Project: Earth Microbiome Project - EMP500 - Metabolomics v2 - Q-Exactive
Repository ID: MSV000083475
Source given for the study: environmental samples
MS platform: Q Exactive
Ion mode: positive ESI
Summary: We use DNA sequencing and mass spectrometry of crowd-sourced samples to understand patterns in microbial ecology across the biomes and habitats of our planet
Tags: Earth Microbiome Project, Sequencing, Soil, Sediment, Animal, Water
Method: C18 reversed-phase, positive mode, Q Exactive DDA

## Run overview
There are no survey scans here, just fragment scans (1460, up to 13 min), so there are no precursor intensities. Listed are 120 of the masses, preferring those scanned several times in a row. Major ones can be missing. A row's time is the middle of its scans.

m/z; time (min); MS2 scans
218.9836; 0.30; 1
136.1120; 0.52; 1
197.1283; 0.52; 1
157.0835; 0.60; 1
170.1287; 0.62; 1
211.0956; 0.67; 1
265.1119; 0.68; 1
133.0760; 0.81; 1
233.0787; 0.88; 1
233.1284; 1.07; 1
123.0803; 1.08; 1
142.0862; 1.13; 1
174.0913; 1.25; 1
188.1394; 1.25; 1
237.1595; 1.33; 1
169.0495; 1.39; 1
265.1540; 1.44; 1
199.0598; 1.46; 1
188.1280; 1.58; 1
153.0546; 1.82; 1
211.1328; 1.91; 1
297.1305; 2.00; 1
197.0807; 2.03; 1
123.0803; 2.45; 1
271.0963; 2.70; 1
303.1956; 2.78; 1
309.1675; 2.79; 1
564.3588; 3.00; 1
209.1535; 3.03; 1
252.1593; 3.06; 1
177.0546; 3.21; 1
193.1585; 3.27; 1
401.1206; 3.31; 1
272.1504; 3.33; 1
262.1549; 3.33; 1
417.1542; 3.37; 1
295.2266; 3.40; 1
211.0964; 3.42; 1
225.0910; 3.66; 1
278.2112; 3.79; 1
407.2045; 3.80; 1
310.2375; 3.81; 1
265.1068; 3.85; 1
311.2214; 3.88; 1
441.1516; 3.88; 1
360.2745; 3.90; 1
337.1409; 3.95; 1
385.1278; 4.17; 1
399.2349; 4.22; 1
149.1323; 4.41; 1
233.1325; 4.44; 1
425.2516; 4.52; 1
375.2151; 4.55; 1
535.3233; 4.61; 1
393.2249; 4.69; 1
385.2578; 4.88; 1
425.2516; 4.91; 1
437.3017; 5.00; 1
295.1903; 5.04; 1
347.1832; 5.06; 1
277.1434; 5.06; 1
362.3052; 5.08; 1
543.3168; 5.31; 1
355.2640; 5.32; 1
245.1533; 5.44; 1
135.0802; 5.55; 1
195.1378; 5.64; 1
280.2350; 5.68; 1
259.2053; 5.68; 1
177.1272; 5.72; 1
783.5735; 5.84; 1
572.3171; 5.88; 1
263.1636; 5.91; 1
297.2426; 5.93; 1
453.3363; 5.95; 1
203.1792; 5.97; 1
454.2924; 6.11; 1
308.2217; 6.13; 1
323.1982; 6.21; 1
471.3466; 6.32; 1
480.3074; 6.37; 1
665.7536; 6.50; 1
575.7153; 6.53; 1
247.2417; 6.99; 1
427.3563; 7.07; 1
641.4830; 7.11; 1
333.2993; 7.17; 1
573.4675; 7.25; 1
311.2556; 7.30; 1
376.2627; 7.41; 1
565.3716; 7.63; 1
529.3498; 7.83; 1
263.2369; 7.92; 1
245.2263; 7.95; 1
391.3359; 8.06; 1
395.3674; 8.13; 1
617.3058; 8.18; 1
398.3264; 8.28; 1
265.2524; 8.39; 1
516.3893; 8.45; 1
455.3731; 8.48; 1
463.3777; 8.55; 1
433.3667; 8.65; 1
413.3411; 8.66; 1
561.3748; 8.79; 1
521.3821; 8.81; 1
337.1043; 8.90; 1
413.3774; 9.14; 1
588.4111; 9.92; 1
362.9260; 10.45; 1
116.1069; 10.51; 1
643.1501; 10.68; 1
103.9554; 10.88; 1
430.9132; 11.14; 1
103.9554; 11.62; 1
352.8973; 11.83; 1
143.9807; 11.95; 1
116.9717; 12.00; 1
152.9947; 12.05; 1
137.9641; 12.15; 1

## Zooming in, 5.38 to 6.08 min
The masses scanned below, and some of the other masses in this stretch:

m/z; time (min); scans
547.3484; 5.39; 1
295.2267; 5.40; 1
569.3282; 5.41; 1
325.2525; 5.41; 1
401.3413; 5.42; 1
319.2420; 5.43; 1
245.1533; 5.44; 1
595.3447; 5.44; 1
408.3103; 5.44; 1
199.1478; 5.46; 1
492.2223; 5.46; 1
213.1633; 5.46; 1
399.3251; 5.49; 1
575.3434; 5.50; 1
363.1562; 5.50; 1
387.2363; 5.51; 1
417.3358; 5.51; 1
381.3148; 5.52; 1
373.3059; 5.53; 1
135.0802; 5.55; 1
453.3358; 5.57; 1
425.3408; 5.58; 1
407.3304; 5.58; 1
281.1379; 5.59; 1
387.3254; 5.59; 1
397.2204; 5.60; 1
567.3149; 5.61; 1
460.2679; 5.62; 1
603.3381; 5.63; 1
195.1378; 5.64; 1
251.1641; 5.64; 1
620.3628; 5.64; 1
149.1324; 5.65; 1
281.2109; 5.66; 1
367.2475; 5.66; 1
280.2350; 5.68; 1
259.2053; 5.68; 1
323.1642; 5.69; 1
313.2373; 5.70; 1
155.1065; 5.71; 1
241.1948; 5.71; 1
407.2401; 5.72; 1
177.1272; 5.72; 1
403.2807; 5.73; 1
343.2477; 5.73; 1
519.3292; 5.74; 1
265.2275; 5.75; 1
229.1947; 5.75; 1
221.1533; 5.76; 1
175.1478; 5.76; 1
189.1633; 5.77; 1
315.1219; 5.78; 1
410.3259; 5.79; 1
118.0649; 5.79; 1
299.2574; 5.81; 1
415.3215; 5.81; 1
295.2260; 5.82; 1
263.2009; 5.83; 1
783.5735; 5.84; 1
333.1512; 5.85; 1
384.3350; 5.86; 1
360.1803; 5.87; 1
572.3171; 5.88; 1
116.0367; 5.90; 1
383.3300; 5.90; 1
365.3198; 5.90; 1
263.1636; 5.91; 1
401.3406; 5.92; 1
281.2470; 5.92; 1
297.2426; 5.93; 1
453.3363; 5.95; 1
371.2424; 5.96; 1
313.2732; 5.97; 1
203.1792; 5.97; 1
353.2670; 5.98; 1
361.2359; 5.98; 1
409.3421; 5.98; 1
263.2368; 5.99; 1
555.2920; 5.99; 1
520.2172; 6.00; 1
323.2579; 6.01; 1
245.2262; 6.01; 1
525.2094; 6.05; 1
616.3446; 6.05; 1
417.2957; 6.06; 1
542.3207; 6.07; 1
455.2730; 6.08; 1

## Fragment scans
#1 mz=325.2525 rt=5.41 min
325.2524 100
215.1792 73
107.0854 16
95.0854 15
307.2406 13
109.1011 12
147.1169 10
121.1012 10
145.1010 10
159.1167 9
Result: The ion is C23H33O+. Confidence 0.99.
Annotated peaks: 95.0854 = C7H11+ | 107.0854 = C8H11+ | 109.1011 = C8H13+ | 121.1012 = C9H13+ | 145.1010 = C11H13+ | 147.1169 = C11H15+ | 159.1167 = C12H15+ | 215.1792 = C16H23+ | 325.2524 = C23H33O+ (precursor)

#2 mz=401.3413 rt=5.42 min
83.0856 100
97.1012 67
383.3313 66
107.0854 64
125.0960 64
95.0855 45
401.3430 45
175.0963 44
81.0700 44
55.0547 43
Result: The ion is C27H45O2+. Confidence 1.00. Class: Steroids and steroid derivatives.
Annotated peaks: 55.0547 = C4H7+ | 81.0700 = C6H9+ | 83.0856 = C6H11+ | 95.0855 = C7H11+ | 97.1012 = C7H13+ | 107.0854 = C8H11+ | 125.0960 = C8H13O+ | 383.3313 = C27H43O+ (loss of H2O) | 401.3430 = C27H45O2+ (precursor)

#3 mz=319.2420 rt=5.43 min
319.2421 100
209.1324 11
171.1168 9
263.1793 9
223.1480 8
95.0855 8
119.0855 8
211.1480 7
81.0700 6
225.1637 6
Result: The ion is C24H31+. Confidence 0.90.
Annotated peaks: 81.0700 = C6H9+ | 95.0855 = C7H11+ | 119.0855 = C9H11+ | 171.1168 = C13H15+ | 209.1324 = C16H17+ | 211.1480 = C16H19+ | 223.1480 = C17H19+ (loss of C7H12) | 225.1637 = C17H21+ (loss of C7H10) | 263.1793 = C20H23+ (loss of C4H8) | 319.2421 = C24H31+ (precursor)

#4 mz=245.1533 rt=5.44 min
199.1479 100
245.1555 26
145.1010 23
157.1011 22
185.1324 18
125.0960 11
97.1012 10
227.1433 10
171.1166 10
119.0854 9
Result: Likely formula C16H20O2 ([M+H]+, ion C16H21O2+). Confidence 0.72.
Chance of each structure for C16H20O2 [M+H]+: Fenestrel, CCC1C(c2ccccc2)=CCC(C(=O)O)C1C, p=0.21 | other, p=0.79
Annotated peaks: 97.1012 = C7H13+ | 119.0854 = C9H11+ | 125.0960 = C8H13O+ | 145.1010 = C11H13+ | 157.1011 = C12H13+ (loss of C4H8O2) | 171.1166 = C13H15+ (loss of C3H6O2) | 185.1324 = C14H17+ (loss of C2H4O2) | 199.1479 = C15H19+ (loss of CH2O2) | 227.1433 = C16H19O+ (loss of H2O) | 245.1555 = C16H21O2+ (precursor)

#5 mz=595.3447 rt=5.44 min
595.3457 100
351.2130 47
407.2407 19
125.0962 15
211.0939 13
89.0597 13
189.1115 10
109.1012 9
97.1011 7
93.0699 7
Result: Likely formula C30H52O10 ([M+Na]+, ion C30H52NaO10+). Confidence 0.92.
Annotated peaks: 89.0597 = C4H9O2+ | 93.0699 = C7H9+ | 97.1011 = C7H13+ | 109.1012 = C8H13+ | 125.0962 = C8H13O+ | 189.1115 = C9H17O4+ | 211.0939 = C9H16NaO4+ | 351.2130 = C18H32NaO5+ | 407.2407 = C21H36NaO6+ | 595.3457 = C30H52NaO10+ (precursor)

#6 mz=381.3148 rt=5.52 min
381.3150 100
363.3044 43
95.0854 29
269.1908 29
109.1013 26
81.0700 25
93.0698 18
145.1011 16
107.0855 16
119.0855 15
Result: Mass differences fit H2O to 363.3044. By mass alone: 145.1011 C11H13+, 119.0855 C9H11+, 109.1013 C8H13+, 107.0855 C8H11+, 95.0854 C7H11+, 93.0698 C7H9+, 81.0700 C6H9+.

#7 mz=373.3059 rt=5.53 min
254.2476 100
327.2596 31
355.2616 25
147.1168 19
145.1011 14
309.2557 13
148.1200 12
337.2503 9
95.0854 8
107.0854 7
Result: Tentative composition C20H41N2O4+. Another ion of the same compound would help confirm this. Confidence 0.70.
Annotated peaks: 95.0854 = C7H11+ | 107.0854 = C8H11+ | 145.1011 = C11H13+ | 147.1168 = C11H15+ | 254.2476 = C16H32NO+

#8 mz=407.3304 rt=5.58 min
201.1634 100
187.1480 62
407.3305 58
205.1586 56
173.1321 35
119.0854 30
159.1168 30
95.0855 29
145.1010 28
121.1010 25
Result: The ion is C29H43O+. Confidence 0.97.
Annotated peaks: 95.0855 = C7H11+ | 119.0854 = C9H11+ | 121.1010 = C9H13+ | 145.1010 = C11H13+ | 159.1168 = C12H15+ | 173.1321 = C13H17+ | 187.1480 = C14H19+ | 201.1634 = C15H21+ | 205.1586 = C14H21O+ | 407.3305 = C29H43O+ (precursor)

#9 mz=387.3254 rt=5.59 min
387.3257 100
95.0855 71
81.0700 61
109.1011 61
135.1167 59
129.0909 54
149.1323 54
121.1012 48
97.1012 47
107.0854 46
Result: Level 3: related to the [M+H-H2O]+ ion of 24(S)-hydroxycholesterol, CC(C)C(O)CCC(C)C1CCC2C3CC=C4CC(O)CCC4(C)C3CCC12C, with +O -CH2 (+1.9793 Da). Ion formula C26H43O2+. The scaffold is a hypothesis.
Annotated peaks: 81.0700 = C6H9+ | 95.0855 = C7H11+ | 97.1012 = C7H13+ | 107.0854 = C8H11+ | 109.1011 = C8H13+ | 121.1012 = C9H13+ | 129.0909 = C7H13O2+ | 135.1167 = C10H15+ | 149.1323 = C11H17+ | 387.3257 = C26H43O2+ (precursor)

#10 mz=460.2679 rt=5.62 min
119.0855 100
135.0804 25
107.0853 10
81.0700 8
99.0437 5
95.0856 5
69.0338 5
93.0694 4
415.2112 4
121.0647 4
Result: Formula candidates: C26H38NO6+ 0.11. By mass alone: 135.0804 C9H11O+, 119.0855 C9H11+, 107.0853 C8H11+, 81.0700 C6H9+.

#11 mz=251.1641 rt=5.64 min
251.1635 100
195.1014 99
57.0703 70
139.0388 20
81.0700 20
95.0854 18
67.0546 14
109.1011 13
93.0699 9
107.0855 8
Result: Likely formula C15H22O3 ([M+H]+, ion C15H23O3+). Confidence 0.99.
Chance of each structure for C15H22O3 [M+H]+: 3,5-Di-Tert-Butyl-4-Hydroxybenzoic Acid, CC(C)(C)c1cc(C(=O)O)cc(C(C)(C)C)c1O, p=0.15 | other, p=0.85
Annotated peaks: 57.0703 = C4H9+ | 67.0546 = C5H7+ | 81.0700 = C6H9+ | 93.0699 = C7H9+ | 95.0854 = C7H11+ | 107.0855 = C8H11+ | 109.1011 = C8H13+ | 139.0388 = C7H7O3+ | 195.1014 = C11H15O3+ (loss of C4H8) | 251.1635 = C15H23O3+ (precursor)

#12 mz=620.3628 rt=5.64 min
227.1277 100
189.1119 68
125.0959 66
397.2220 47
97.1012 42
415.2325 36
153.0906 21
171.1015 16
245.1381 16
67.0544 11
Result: Tentative composition C30H54NO12+.
Annotated peaks: 67.0544 = C5H7+ | 97.1012 = C7H13+ | 125.0959 = C8H13O+ | 153.0906 = C9H13O2+ | 171.1015 = C9H15O3+ | 189.1119 = C9H17O4+ | 227.1277 = C12H19O4+ | 245.1381 = C12H21O5+ | 397.2220 = C21H33O7+ | 415.2325 = C21H35O8+

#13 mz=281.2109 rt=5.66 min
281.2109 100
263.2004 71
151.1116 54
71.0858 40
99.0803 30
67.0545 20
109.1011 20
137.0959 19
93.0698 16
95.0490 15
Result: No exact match. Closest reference: FA 18:2;O3 ([M+H-2H2O]+ 293.2111), shifted by -12.0000 (-C). Ion formula C17H29O3+. Treat the relationship as a lead only.
Annotated peaks: 67.0545 = C5H7+ | 71.0858 = C5H11+ | 93.0698 = C7H9+ | 95.0490 = C6H7O+ | 109.1011 = C8H13+ | 137.0959 = C9H13O+ | 151.1116 = C10H15O+ | 263.2004 = C17H27O2+ (loss of H2O) | 281.2109 = C17H29O3+ (precursor)

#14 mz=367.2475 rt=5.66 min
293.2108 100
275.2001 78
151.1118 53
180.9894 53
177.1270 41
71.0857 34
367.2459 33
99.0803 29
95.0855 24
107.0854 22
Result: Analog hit: FA 18:2;O3 | [M+H-H2O]+ | delta +56.0262 | +C3H4O. That gives C21H35O5+. The link is tentative.
Annotated peaks: 95.0855 = C7H11+ | 107.0854 = C8H11+ | 151.1118 = C10H15O+ | 177.1270 = C12H17O+ | 275.2001 = C18H27O2+ (loss of C3H8O3) | 293.2108 = C18H29O3+ (loss of C3H6O2) | 367.2459 = C21H35O5+ (precursor)

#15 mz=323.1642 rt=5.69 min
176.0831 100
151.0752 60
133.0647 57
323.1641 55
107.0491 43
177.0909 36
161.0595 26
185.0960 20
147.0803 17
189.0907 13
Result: Formula candidates: C21H23O3+ 0.90. Under C21H23O3+: assigned ions: 189.0907 C12H13O2+, 185.0960 C13H13O+, 177.0909 C11H13O2+, 161.0595 C10H9O2+, 151.0752 C9H11O2+, 147.0803 C10H11O+, 133.0647 C9H9O+, 107.0491 C7H7O+.

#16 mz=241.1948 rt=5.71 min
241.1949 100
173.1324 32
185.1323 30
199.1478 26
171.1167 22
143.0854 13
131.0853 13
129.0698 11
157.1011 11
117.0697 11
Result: The ion is C18H25+. Confidence 0.99.
Annotated peaks: 117.0697 = C9H9+ | 129.0698 = C10H9+ | 131.0853 = C10H11+ | 143.0854 = C11H11+ (loss of C7H14) | 157.1011 = C12H13+ (loss of C6H12) | 171.1167 = C13H15+ (loss of C5H10) | 173.1324 = C13H17+ (loss of C5H8) | 185.1323 = C14H17+ (loss of C4H8) | 199.1478 = C15H19+ (loss of C3H6) | 241.1949 = C18H25+ (precursor)

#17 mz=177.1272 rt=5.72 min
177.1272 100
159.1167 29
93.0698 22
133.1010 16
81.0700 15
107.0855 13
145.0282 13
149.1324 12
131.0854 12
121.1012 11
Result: The ion is C12H17O+. Confidence 1.00.
Annotated peaks: 81.0700 = C6H9+ (loss of C6H8O) | 93.0698 = C7H9+ (loss of C5H8O) | 107.0855 = C8H11+ (loss of C4H6O) | 121.1012 = C9H13+ (loss of C3H4O) | 131.0854 = C10H11+ (loss of C2H6O) | 133.1010 = C10H13+ (loss of C2H4O) | 149.1324 = C11H17+ (loss of CO) | 159.1167 = C12H15+ (loss of H2O) | 177.1272 = C12H17O+ (precursor)

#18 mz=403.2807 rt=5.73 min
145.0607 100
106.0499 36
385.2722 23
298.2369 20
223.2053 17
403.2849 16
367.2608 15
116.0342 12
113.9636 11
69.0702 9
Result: Likely formula C20H38N2O6 ([M+H]+, ion C20H39N2O6+). Confidence 0.96. Class: Carboxylic acids and derivatives.
Chance of each structure for C20H38N2O6 [M+H]+: CC(C)CCCCCCCCCC(O)CC(=O)NCC(=O)NC(CO)C(=O)O (in silico), p=0.12 | CCCCCCCCCCCCC(O)CC(=O)NCC(=O)NC(CO)C(=O)O (in silico), p=0.06 | other, p=0.82
Annotated peaks: 69.0702 = C5H9+ | 106.0499 = C3H8NO3+ | 116.0342 = C4H6NO3+ | 145.0607 = C5H9N2O3+ | 223.2053 = C15H27O+ | 298.2369 = C17H32NO3+

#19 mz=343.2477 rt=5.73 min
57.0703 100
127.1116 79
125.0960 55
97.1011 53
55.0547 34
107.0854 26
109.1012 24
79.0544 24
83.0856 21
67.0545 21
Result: The ion is C19H35O5+. Confidence 1.00.
Annotated peaks: 55.0547 = C4H7+ | 57.0703 = C4H9+ | 67.0545 = C5H7+ | 79.0544 = C6H7+ | 83.0856 = C6H11+ | 97.1011 = C7H13+ | 107.0854 = C8H11+ | 109.1012 = C8H13+ | 125.0960 = C8H13O+ | 127.1116 = C8H15O+

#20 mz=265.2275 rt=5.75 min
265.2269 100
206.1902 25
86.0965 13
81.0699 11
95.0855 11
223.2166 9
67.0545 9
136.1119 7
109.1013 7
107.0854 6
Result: Tentative composition C16H29N2O+. Confidence 0.61.
Annotated peaks: 67.0545 = C5H7+ | 81.0699 = C6H9+ | 86.0965 = C5H12N+ | 95.0855 = C7H11+ | 107.0854 = C8H11+ | 109.1013 = C8H13+ | 136.1119 = C9H14N+ | 206.1902 = C14H24N+ (loss of C2H5NO) | 223.2166 = C14H27N2+ (loss of C2H2O) | 265.2269 = C16H29N2O+ (precursor)

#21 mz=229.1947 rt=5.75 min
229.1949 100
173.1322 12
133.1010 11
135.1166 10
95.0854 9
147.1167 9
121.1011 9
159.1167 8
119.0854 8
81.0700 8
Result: The ion is C17H25+. Confidence 0.99.
Annotated peaks: 81.0700 = C6H9+ | 95.0854 = C7H11+ | 119.0854 = C9H11+ | 121.1011 = C9H13+ | 133.1010 = C10H13+ (loss of C7H12) | 135.1166 = C10H15+ (loss of C7H10) | 147.1167 = C11H15+ (loss of C6H10) | 159.1167 = C12H15+ (loss of C5H10) | 173.1322 = C13H17+ (loss of C4H8) | 229.1949 = C17H25+ (precursor)

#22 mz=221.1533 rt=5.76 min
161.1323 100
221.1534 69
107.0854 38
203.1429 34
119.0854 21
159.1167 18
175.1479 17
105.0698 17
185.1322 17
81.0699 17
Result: Level 3: related to the [M+H-H2O]+ ion of Walleminone, C=C1CC(O)C(O)C(C)C(=O)CC2C1CC2(C)C, with -CH2 (-14.0157 Da). Ion formula C14H21O2+. The formula is firmer than the structure.
Annotated peaks: 81.0699 = C6H9+ | 105.0698 = C8H9+ | 107.0854 = C8H11+ | 119.0854 = C9H11+ | 159.1167 = C12H15+ (loss of C2H6O2) | 161.1323 = C12H17+ (loss of C2H4O2) | 175.1479 = C13H19+ (loss of CH2O2) | 185.1322 = C14H17+ (loss of 2 H2O) | 203.1429 = C14H19O+ (loss of H2O) | 221.1534 = C14H21O2+ (precursor)

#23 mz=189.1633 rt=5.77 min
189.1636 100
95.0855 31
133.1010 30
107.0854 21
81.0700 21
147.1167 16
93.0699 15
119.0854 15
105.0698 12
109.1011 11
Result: The ion is C14H21+. Confidence 1.00.
Annotated peaks: 81.0700 = C6H9+ | 93.0699 = C7H9+ (loss of C7H12) | 95.0855 = C7H11+ (loss of C7H10) | 105.0698 = C8H9+ (loss of C6H12) | 107.0854 = C8H11+ (loss of C6H10) | 109.1011 = C8H13+ (loss of C6H8) | 119.0854 = C9H11+ (loss of C5H10) | 133.1010 = C10H13+ (loss of C4H8) | 147.1167 = C11H15+ (loss of C3H6) | 189.1636 = C14H21+ (precursor)

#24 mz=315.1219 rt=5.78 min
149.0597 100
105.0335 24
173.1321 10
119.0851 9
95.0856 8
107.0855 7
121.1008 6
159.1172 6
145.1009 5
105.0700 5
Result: [M+H]+ of C18H18O5; a weak lead is Diethylene glycol dibenzoate, O=C(OCCOCCOC(=O)c1ccccc1)c1ccccc1 or something close to it. Confidence 0.69.
Chance of each structure for C18H18O5 [M+H]+: Diethylene glycol dibenzoate, O=C(OCCOCCOC(=O)c1ccccc1)c1ccccc1, p=0.44 | other, p=0.56
Annotated peaks: 95.0856 = C7H11+ | 105.0335 = C7H5O+ | 105.0700 = C8H9+ | 107.0855 = C8H11+ | 119.0851 = C9H11+ | 121.1008 = C9H13+ | 145.1009 = C11H13+ | 149.0597 = C9H9O2+ | 159.1172 = C12H15+

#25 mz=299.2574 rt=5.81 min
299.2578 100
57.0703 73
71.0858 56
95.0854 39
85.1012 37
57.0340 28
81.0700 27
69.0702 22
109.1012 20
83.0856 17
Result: The ion is C18H35O3+. Confidence 1.00. Class: Glycerolipids.
Annotated peaks: 57.0340 = C3H5O+ | 57.0703 = C4H9+ | 69.0702 = C5H9+ | 71.0858 = C5H11+ | 81.0700 = C6H9+ | 83.0856 = C6H11+ | 85.1012 = C6H13+ | 95.0854 = C7H11+ | 109.1012 = C8H13+ | 299.2578 = C18H35O3+ (precursor)

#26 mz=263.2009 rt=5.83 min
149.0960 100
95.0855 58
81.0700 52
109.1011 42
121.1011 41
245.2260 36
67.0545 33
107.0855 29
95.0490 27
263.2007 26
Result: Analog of b-Caryophyllene oxide (C=C1CCC2OC2(C)CCC2C1CC2(C)C); mass difference +42.0106, +C2H2O. Formula C17H26O2, [M+H]+. The formula is firmer than the structure.
Annotated peaks: 67.0545 = C5H7+ | 81.0700 = C6H9+ | 95.0490 = C6H7O+ | 95.0855 = C7H11+ | 107.0855 = C8H11+ | 109.1011 = C8H13+ | 121.1011 = C9H13+ | 149.0960 = C10H13O+ | 263.2007 = C17H27O2+ (precursor)

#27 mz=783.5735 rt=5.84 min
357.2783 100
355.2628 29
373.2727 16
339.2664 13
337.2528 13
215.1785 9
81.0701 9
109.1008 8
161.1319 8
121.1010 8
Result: Tentative composition C48H79O8+. Confidence 0.58.
Chance of each structure for C48H78O8 [M+H]+: CC(CCC(=O)O)C1CCC2C3C(O)CC4CC(OC(=O)CCC(C)C5CCC6C7C(O)CC8CC(O)CCC8(C)C7CC(O)C56C)CCC4(C)C3CCC12C, p=0.08 | CC(CCC(=O)OC1CCC2(C)C(C1)CC(O)C1C2CC(O)C2(C)C(C(C)CCC(=O)O)CCC12)C1CCC2C3CCC4CC(O)CCC4(C)C3CC(O)C12C, p=0.03 | other, p=0.89
Annotated peaks: 81.0701 = C6H9+ | 109.1008 = C8H13+ | 121.1010 = C9H13+ | 161.1319 = C12H17+ | 215.1785 = C16H23+ | 337.2528 = C24H33O+ | 355.2628 = C24H35O2+ | 357.2783 = C24H37O2+ | 373.2727 = C24H37O3+

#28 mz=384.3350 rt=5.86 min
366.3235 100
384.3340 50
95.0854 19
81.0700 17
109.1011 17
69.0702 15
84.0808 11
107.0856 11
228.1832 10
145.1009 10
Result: Mass differences fit H2O to 366.3235. By mass alone: 145.1009 C11H13+, 109.1011 C8H13+, 107.0856 C8H11+, 95.0854 C7H11+, 84.0808 C5H10N+, 81.0700 C6H9+, 69.0702 C5H9+.

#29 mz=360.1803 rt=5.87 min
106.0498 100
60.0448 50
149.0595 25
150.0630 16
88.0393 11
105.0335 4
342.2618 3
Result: Tentative composition C20H26NO5+. Another ion of the same compound would help confirm this. Confidence 0.80.
Annotated peaks: 105.0335 = C7H5O+ | 149.0595 = C9H9O2+

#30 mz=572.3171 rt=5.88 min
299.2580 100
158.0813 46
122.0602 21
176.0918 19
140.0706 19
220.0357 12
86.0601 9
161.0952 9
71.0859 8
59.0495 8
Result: Formula candidates: C27H46N3O10+ 0.51. If right, neutral C27H45N3O10, [M+H]+. Under C27H46N3O10+: fragments: 299.2580 C18H35O3+, 220.0357 C9H6N3O4+, 176.0918 C7H14NO4+, 161.0952 C11H13O+, 158.0813 C7H12NO3+, 140.0706 C7H10NO2+, 122.0602 C7H8NO+, 86.0601 C4H8NO+, 71.0859 C5H11+, 59.0495 C3H7O+.

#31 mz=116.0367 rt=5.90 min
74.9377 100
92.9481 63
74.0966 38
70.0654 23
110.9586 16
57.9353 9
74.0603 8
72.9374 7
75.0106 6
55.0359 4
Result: Unassigned.

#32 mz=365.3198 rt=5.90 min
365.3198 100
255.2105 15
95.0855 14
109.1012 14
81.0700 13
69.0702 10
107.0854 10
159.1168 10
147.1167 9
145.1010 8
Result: The ion is C27H41+. Confidence 0.99. Class: Steroids and steroid derivatives.
Annotated peaks: 69.0702 = C5H9+ | 81.0700 = C6H9+ | 95.0855 = C7H11+ | 107.0854 = C8H11+ | 109.1012 = C8H13+ | 145.1010 = C11H13+ | 147.1167 = C11H15+ | 159.1168 = C12H15+ | 255.2105 = C19H27+ | 365.3198 = C27H41+ (precursor)

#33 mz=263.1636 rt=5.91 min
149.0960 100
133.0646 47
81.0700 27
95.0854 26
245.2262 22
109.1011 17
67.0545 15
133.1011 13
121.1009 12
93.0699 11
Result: Likely formula C16H22O3 ([M+H]+, ion C16H23O3+). Confidence 0.81.
Annotated peaks: 67.0545 = C5H7+ | 81.0700 = C6H9+ | 93.0699 = C7H9+ | 95.0854 = C7H11+ | 109.1011 = C8H13+ | 121.1009 = C9H13+ | 133.0646 = C9H9O+ | 133.1011 = C10H13+ | 149.0960 = C10H13O+

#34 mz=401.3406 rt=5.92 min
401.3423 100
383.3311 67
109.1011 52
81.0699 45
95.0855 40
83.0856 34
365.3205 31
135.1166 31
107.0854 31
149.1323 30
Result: The ion is C27H45O2+. Confidence 0.99. Class: Steroids and steroid derivatives.
Chance of each structure: CC(CCCC(C)C(O)(O)O)C1CCC2C3CC=C4CCCCC4(C)C3CCC12C as [M+H-H2O]+, p=0.06 | 24-oxocholest-25-en-3beta-ol, C=C(C)C(=O)CCC(C)C1CCC2C3CCC4CC(O)CCC4(C)C3CCC12C as [M+H]+, p=0.05 | 25-epoxycholesterol, CC(CCC1OC1(C)C)C1CCC2C3CC=C4CC(O)CCC4(C)C3CCC12C as [M+H]+, p=0.03 | other, p=0.86
Annotated peaks: 81.0699 = C6H9+ | 83.0856 = C6H11+ | 95.0855 = C7H11+ | 107.0854 = C8H11+ | 109.1011 = C8H13+ | 135.1166 = C10H15+ | 149.1323 = C11H17+ | 365.3205 = C27H41+ (loss of 2 H2O) | 383.3311 = C27H43O+ (loss of H2O) | 401.3423 = C27H45O2+ (precursor)

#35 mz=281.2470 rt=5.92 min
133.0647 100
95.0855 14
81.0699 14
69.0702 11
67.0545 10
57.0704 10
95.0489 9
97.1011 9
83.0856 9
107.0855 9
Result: The ion is C18H33O2+.

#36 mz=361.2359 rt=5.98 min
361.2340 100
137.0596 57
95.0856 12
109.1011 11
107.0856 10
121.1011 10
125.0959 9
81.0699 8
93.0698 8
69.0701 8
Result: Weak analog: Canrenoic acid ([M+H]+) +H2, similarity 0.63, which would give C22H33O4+. Formula candidates: C17H34ClN4O2+ 0.11. By mass alone: 137.0596 C8H9O2+, 125.0959 C8H13O+, 121.1011 C9H13+, 109.1011 C8H13+, 107.0856 C8H11+, 95.0856 C7H11+, 93.0698 C7H9+, 81.0699 C6H9+, 69.0701 C5H9+.

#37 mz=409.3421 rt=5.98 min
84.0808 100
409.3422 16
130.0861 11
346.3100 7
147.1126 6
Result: Likely formula C24H44N2O3 ([M+H]+, ion C24H45N2O3+). Confidence 0.99. Class: Carboxylic acids and derivatives.
Annotated peaks: 84.0808 = C5H10N+ | 130.0861 = C6H12NO2+ | 147.1126 = C6H15N2O2+ | 346.3100 = C23H40NO+ (loss of CH5NO2) | 409.3422 = C24H45N2O3+ (precursor)

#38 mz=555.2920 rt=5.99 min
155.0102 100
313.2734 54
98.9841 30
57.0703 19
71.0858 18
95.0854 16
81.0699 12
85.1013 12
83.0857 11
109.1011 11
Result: Likely the lipid LPI 16:0 (C25H49O12P, [M+H-H2O]+). Confidence 0.83.
Annotated peaks: 57.0703 = C4H9+ | 71.0858 = C5H11+ | 81.0699 = C6H9+ | 83.0857 = C6H11+ | 85.1013 = C6H13+ | 95.0854 = C7H11+ | 98.9841 = H4O4P+ | 109.1011 = C8H13+ | 155.0102 = C3H8O5P+ | 313.2734 = C19H37O3+

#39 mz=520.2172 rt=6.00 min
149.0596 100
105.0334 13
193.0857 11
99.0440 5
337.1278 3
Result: Likely formula C26H30O10 ([M+NH4]+, ion C26H34NO10+). Confidence 0.97. Class: Benzene and substituted derivatives.
Chance of each structure for C26H30O10 [M+NH4]+: O=C(CCC(=O)OCCOCCOC(=O)c1ccccc1)OCCOCCOC(=O)c1ccccc1 (in silico), p=0.23 | other, p=0.77
Annotated peaks: 99.0440 = C5H7O2+ | 105.0334 = C7H5O+ | 149.0596 = C9H9O2+ | 193.0857 = C11H13O3+

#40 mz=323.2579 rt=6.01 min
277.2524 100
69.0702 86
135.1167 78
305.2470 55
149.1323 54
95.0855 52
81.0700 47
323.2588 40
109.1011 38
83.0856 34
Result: Likely formula C20H34O3 ([M+H]+, ion C20H35O3+). Confidence 0.87. Class: Prenol lipids.
Chance of each structure for C20H34O3 [M+H]+: Imbricatolic Acid, C=C1CCC2C(C)(C(=O)O)CCCC2(C)C1CCC(C)CCO, p=0.13 | other, p=0.87
Annotated peaks: 69.0702 = C5H9+ | 81.0700 = C6H9+ | 83.0856 = C6H11+ | 95.0855 = C7H11+ | 109.1011 = C8H13+ | 135.1167 = C10H15+ | 149.1323 = C11H17+ | 277.2524 = C19H33O+ (loss of CH2O2) | 305.2470 = C20H33O2+ (loss of H2O) | 323.2588 = C20H35O3+ (precursor)

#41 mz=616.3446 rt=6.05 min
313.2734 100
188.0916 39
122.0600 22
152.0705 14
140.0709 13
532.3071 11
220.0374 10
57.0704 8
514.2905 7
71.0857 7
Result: Likely formula C27H54NO12P ([M+H]+, ion C27H55NO12P+). Confidence 0.94. Class: Glycerophospholipids.
Chance of each structure for C27H54NO12P [M+H]+: CCCCCCCCCCCCCCCC(=O)OCC(O)COP(=O)(O)OCCNCC1(O)OCC(O)C(O)C1O, p=0.24 | CCCCCCCCCCCCCCCC(=O)OC(CO)COP(=O)(O)OCCNCC1(O)OCC(O)C(O)C1O, p=0.09 | other, p=0.67
Annotated peaks: 57.0704 = C4H9+ | 71.0857 = C5H11+ | 122.0600 = C7H8NO+ | 140.0709 = C7H10NO2+ | 152.0705 = C8H10NO2+ | 188.0916 = C8H14NO4+ | 220.0374 = C7H11NO5P+ | 313.2734 = C19H37O3+

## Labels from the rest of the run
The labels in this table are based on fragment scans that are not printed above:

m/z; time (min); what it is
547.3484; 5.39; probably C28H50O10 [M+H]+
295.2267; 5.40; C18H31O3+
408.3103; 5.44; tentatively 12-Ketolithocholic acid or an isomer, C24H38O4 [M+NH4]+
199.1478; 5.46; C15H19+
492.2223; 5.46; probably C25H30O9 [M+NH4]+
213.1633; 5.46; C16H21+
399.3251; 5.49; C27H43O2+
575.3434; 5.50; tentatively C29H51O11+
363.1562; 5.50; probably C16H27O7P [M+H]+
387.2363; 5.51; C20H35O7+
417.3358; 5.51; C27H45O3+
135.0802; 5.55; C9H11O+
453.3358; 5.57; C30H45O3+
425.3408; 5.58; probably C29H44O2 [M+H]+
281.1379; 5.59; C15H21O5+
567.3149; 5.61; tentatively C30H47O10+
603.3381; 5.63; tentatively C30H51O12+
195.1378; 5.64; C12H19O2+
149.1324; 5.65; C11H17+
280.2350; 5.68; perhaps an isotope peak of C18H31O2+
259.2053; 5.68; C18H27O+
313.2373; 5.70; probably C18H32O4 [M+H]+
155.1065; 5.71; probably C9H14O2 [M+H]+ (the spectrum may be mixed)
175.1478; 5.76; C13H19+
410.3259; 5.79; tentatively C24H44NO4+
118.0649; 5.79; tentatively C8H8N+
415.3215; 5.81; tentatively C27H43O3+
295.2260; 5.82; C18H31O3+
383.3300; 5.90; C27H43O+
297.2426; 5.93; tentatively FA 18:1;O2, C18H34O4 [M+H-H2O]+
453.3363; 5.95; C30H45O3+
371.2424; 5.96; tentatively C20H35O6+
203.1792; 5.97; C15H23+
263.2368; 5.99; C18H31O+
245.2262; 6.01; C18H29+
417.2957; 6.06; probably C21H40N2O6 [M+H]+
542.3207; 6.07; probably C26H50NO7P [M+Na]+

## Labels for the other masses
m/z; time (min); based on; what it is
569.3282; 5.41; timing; probably [M+Na]+ of the molecule that gives 547.3484 (C28H50O10)
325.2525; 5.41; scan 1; C23H33O+
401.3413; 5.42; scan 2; C27H45O2+
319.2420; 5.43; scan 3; C24H31+
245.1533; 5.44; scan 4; probably C16H20O2 [M+H]+
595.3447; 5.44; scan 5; probably C30H52O10 [M+Na]+
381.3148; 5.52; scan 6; unknown
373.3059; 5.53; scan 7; tentatively C20H41N2O4+
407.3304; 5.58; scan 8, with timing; probably [M+H-H2O]+ of the molecule that gives 425.3408 (C29H44O2)
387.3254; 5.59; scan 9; C26H43O2+
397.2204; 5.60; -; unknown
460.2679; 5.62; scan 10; unknown
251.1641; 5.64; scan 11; probably C15H22O3 [M+H]+
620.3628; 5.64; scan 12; tentatively C30H54NO12+
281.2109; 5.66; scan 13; C17H29O3+
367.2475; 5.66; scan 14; C21H35O5+
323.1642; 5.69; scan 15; unknown
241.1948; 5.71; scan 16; C18H25+
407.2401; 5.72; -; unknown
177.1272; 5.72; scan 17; C12H17O+
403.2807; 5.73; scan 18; probably C20H38N2O6 [M+H]+
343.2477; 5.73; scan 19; C19H35O5+
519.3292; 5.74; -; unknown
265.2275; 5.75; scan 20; tentatively C16H29N2O+
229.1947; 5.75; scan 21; C17H25+
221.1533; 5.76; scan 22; C14H21O2+
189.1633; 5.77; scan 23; C14H21+
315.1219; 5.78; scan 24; tentatively Diethylene glycol dibenzoate or an isomer, C18H18O5 [M+H]+, usually a lab contaminant
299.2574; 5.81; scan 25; C18H35O3+
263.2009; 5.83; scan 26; probably C17H26O2 [M+H]+
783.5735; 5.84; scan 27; tentatively C48H79O8+
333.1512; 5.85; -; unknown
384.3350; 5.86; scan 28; unknown
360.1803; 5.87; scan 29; tentatively C20H26NO5+
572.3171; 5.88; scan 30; unknown
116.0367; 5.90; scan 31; unknown
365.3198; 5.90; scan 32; C27H41+
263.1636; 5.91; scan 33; probably C16H22O3 [M+H]+
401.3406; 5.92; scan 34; C27H45O2+
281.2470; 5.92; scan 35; probably C18H33O2+
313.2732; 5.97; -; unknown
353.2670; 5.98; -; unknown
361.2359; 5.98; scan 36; unknown
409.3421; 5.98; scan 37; probably C24H44N2O3 [M+H]+
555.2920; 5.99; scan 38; likely LPI 16:0, C25H49O12P [M+H-H2O]+
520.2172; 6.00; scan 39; probably C26H30O10 [M+NH4]+
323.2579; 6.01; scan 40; probably C20H34O3 [M+H]+
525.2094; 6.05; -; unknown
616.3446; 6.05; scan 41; probably C27H54NO12P [M+H]+
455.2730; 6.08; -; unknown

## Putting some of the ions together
- At 5.39 min, 2 masses probably come from one molecule, C28H50O10: 547.3484 [M+H]+ and 569.3282 [M+Na]+.
- At 5.58 min, 2 masses probably come from one molecule, C29H44O2: 425.3408 [M+H]+ and 407.3304 [M+H-H2O]+.